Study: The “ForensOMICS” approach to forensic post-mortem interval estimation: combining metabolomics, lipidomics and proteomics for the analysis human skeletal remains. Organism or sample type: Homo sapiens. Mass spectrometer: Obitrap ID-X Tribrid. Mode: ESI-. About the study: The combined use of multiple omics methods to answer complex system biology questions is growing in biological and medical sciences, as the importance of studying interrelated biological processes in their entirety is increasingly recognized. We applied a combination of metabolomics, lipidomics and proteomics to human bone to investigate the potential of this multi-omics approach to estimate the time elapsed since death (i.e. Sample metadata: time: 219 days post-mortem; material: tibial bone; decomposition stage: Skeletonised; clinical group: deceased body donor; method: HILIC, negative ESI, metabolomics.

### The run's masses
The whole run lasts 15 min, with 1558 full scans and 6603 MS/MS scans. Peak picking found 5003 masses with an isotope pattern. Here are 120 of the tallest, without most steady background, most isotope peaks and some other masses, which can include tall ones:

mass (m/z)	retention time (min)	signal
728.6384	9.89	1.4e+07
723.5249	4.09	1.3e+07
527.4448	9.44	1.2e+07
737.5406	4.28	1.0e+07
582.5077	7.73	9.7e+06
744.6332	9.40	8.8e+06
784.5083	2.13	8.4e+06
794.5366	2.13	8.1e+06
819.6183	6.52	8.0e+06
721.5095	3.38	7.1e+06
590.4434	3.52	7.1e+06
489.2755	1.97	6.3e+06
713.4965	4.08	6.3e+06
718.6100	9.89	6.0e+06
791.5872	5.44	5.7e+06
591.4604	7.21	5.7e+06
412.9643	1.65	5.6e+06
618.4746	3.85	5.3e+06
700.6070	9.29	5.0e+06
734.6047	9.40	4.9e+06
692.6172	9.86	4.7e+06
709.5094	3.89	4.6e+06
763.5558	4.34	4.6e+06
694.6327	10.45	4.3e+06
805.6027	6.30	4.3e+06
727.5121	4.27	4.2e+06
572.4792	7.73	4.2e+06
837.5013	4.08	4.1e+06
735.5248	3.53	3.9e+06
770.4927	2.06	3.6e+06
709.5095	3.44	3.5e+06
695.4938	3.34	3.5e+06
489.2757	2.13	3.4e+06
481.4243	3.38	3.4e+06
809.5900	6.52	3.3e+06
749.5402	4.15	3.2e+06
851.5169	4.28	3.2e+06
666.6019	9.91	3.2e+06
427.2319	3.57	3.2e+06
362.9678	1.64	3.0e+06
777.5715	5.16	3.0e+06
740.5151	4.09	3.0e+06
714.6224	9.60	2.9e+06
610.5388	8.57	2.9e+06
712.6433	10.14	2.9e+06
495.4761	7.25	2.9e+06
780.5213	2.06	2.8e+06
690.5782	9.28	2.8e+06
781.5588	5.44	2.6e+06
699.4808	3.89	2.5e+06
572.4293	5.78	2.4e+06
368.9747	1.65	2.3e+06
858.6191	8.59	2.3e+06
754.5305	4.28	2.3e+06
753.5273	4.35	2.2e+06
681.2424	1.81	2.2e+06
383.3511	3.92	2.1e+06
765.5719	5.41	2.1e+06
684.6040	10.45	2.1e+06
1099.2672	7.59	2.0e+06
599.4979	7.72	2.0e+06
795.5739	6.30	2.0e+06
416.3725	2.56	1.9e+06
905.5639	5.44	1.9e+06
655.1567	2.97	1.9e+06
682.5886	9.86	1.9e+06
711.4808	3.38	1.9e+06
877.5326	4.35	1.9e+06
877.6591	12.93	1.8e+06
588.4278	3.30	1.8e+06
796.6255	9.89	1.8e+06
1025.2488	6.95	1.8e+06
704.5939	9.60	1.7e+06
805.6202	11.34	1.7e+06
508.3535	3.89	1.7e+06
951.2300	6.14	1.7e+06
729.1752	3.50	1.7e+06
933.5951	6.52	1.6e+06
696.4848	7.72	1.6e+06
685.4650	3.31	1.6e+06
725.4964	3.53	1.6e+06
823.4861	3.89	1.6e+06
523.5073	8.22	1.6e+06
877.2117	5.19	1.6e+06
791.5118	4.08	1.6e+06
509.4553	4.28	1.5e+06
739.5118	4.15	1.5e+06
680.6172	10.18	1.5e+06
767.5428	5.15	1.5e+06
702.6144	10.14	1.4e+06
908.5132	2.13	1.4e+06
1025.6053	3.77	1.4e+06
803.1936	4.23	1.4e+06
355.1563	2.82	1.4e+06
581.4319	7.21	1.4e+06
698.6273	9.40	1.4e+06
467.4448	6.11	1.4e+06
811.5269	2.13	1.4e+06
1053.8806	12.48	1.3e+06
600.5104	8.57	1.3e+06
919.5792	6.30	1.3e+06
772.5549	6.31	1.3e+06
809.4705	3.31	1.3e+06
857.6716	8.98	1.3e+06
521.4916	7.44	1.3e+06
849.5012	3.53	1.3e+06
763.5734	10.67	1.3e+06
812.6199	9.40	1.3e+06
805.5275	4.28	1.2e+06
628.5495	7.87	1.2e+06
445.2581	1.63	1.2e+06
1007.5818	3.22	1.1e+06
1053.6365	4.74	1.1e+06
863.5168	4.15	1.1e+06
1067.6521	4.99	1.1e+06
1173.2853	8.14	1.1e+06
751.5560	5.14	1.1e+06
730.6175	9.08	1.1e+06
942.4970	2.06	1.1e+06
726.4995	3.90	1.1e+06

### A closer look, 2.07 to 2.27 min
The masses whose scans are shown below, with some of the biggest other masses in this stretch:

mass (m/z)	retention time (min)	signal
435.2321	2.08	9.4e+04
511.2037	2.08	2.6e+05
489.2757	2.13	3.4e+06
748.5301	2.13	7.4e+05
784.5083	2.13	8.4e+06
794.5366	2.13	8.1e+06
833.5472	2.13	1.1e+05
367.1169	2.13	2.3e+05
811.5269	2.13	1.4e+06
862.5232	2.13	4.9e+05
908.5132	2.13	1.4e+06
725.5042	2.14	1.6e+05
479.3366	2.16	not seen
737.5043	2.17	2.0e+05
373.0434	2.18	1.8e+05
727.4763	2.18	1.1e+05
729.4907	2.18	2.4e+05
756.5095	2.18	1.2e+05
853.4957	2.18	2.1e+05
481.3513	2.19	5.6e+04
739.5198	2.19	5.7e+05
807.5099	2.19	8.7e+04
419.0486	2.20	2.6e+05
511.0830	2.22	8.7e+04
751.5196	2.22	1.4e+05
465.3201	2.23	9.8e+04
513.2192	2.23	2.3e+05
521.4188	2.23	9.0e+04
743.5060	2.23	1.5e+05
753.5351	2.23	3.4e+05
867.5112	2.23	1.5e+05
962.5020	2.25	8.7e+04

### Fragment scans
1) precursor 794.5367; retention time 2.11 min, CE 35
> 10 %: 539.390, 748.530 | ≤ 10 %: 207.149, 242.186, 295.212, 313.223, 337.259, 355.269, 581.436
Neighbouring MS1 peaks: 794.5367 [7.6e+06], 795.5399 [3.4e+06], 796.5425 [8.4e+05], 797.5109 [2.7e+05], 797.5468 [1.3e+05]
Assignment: Composition C40H72N7O9-; not identified further. Class: Carboxylic acids and derivatives.
Peaks: 748.530 = C39H70N7O7- (loss of CH2O2)

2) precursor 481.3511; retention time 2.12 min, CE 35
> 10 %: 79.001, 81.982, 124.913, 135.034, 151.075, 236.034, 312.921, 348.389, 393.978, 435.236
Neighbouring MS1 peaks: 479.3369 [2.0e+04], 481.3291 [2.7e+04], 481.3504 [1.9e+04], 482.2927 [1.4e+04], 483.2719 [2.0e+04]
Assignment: Composition C28H49O6-; not identified further. This scan alone may not settle the call. Some main peaks are unassigned, so the spectrum may be mixed. The spectrum may be mixed.

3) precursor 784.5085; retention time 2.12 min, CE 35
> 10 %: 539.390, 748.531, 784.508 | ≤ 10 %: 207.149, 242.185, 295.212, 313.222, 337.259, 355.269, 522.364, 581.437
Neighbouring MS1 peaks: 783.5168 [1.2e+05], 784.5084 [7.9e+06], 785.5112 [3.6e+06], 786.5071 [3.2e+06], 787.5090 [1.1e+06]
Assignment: Appears at about the same time as scan 1, and together they fit one molecule, C39H71N7O7, as [M+HCOO]- there and [M+Cl]- here. The ion is then C39H71ClN7O7-.
Peaks: 784.508 = precursor | 748.531 = C39H70N7O7- (loss of HCl)

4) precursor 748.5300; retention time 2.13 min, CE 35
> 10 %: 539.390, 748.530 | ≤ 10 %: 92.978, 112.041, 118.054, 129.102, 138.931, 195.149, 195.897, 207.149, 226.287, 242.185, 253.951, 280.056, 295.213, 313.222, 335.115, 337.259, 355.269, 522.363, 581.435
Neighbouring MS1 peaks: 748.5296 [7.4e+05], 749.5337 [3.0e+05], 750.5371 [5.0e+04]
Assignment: Comes out with scan 3, and the two masses fit one molecule, C39H71N7O7, as [M+Cl]- there and [M-H]- here. The ion is then C39H70N7O7-.
Peaks: 748.530 = precursor | 207.149 = C12H19N2O- | 195.149 = C11H19N2O- | 129.102 = C6H13N2O- | 112.041 = C5H6NO2-

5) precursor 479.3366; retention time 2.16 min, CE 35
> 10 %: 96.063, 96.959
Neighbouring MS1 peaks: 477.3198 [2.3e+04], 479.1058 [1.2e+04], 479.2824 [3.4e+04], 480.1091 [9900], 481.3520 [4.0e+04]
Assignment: Ion formula probably C28H47O6-. This scan alone may not settle the call.

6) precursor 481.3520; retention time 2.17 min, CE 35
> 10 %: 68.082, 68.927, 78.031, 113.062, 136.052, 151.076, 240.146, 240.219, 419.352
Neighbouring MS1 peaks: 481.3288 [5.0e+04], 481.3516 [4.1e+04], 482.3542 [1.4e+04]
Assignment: Composition C28H49O6-; not identified further. This scan alone may not settle the call. The spectrum may be mixed.
Peaks: 419.352 = C27H47O3- (loss of CH2O3) | 151.076 = C9H11O2- | 113.062 = C6H9O2-

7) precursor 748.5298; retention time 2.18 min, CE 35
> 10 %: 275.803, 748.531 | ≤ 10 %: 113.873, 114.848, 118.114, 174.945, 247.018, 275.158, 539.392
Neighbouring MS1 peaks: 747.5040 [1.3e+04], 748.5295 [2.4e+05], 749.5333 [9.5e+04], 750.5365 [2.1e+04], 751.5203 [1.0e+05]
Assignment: Elutes with scan 3, and the two masses fit one molecule, C39H71N7O7, as [M+Cl]- there and [M-H]- here. The ion is then C39H70N7O7-.

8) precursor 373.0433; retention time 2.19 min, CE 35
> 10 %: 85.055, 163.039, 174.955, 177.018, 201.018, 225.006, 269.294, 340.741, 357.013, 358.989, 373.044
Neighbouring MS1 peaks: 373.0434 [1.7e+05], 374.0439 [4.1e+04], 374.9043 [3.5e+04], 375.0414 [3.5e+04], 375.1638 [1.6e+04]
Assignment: No annotation.

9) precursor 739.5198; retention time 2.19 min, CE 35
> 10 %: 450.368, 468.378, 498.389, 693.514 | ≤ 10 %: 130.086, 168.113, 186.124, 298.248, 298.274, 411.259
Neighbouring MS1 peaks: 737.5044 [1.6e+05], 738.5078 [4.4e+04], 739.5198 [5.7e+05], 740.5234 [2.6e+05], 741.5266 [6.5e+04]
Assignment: Composition C39H71N4O9-; not identified further. Class: Peptidomimetics.
Peaks: 693.514 = C38H69N4O7- (loss of CH2O2) | 450.368 = C26H48N3O3- | 168.113 = C8H14N3O- | 130.086 = C6H12NO2-

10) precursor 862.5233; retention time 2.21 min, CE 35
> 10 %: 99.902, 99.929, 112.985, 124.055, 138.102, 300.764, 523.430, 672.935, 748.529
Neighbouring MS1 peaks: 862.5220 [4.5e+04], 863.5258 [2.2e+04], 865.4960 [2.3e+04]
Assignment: Elutes with scan 3, and the two masses fit one molecule, C39H71N7O7, as [M+Cl]- there and [M+CF3COO]- here. From this scan alone: Composition C41H73N7NaO11-; not identified further. This ion alone may not settle the call.
Peaks: 138.102 = C7H12N3- | 112.985 = C2H2NaO4-

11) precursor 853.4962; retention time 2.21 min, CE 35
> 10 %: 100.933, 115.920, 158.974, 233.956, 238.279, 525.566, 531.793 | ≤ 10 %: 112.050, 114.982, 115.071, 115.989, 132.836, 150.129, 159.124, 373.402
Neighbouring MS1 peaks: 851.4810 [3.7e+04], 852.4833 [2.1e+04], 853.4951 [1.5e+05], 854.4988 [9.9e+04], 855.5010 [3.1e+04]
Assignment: No annotation.

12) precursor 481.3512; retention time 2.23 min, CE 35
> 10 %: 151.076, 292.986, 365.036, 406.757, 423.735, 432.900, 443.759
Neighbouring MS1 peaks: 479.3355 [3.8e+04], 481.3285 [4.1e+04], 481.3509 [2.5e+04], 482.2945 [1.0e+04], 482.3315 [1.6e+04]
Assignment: Composition C28H49O6-; not identified further. This scan alone may not settle the call. Some main peaks are unassigned, so the spectrum may be mixed. The spectrum may be mixed.

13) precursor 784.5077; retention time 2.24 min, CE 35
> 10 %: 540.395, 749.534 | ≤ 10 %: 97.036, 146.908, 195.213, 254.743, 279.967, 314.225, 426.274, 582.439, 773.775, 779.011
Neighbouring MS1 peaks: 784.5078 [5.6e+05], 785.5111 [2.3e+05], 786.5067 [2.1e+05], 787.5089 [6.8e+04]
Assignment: Comes out with scan 1, and together they fit one molecule, C39H71N7O7, as [M+HCOO]- there and [M+Cl]- here. The ion is then C39H71ClN7O7-.
Peaks: 195.213 = C14H27-

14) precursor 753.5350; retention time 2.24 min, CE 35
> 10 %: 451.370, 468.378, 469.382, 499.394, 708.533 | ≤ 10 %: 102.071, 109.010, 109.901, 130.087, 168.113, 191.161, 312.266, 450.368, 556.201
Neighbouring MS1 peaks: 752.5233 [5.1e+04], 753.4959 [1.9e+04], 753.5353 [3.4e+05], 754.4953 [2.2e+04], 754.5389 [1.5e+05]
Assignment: C40H73N4O9-; most likely C39H72N4O7 as [M+HCOO]-. No structure assigned. This scan alone may not settle the call.
Peaks: 499.394 = C29H55O6- | 469.382 = C30H49N2O2- | 468.378 = C26H50N3O4- | 451.370 = C23H51N2O6- | 450.368 = C26H48N3O3- | 168.113 = C8H14N3O- | 130.087 = C6H12NO2-

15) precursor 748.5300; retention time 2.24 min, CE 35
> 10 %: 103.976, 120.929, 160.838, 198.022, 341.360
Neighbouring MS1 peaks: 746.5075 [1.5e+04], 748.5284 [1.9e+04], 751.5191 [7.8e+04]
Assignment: Appears at about the same time as scan 3, and the two masses fit one molecule, C39H71N7O7, as [M+Cl]- there and [M-H]- here. So this ion is probably C39H70N7O7-.

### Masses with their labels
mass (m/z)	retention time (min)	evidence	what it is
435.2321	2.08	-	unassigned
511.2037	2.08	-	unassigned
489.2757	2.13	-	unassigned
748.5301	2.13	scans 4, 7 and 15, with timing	probably [M-H]- of the molecule that gives 784.5083 (C39H71N7O7)
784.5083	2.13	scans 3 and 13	probably C39H71N7O7 [M+Cl]-
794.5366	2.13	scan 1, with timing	probably [M+HCOO]- of the molecule that gives 784.5083 (C39H71N7O7)
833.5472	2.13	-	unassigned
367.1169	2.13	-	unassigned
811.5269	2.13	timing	probably [M+NO3]- of the molecule that gives 784.5083 (C39H71N7O7)
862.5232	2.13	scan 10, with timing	probably C41H73N7NaO11-, though it may just be [M+CF3COO]- of the molecule that gives 784.5083 (C39H71N7O7)
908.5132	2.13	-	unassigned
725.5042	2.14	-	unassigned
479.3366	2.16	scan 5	tentatively C28H47O6- (not in the survey scan, so doubtful)
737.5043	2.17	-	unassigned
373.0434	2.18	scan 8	unassigned
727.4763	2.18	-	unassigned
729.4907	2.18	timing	probably [M+Cl]- of the molecule that gives 739.5198 (C38H70N4O7)
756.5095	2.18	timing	probably [M+NO3]- of the molecule that gives 739.5198 (C38H70N4O7)
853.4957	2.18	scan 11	unassigned
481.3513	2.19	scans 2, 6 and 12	probably C28H49O6- (the spectrum may be mixed)
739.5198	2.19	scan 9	C39H71N4O9-, which with 729.4907, 756.5095 and 807.5099 fits [M+HCOO]- of C38H70N4O7
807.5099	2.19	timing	probably [M+HCOO+HCOONa]- of the molecule that gives 739.5198 (C38H70N4O7)
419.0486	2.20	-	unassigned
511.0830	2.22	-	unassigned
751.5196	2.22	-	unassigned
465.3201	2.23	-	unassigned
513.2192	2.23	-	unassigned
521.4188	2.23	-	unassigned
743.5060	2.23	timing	probably [M+Cl]- of the molecule that gives 753.5351 (C39H72N4O7)
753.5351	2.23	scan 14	probably C39H72N4O7 [M+HCOO]-
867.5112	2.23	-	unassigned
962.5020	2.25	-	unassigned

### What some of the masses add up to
- At 2.13 min, 4 masses probably come from one molecule, C39H71N7O7: 784.5083 [M+Cl]-, 748.5301 [M-H]-, 794.5366 [M+HCOO]- and 811.5269 [M+NO3]-.
- At 2.19 min, 4 masses probably come from one molecule, C38H70N4O7: 739.5198 [M+HCOO]-, 729.4907 [M+Cl]-, 756.5095 [M+NO3]- and 807.5099 [M+HCOO+HCOONa]-.
- At 2.23 min, 2 masses probably come from one molecule, C39H72N4O7: 753.5351 [M+HCOO]- and 743.5060 [M+Cl]-.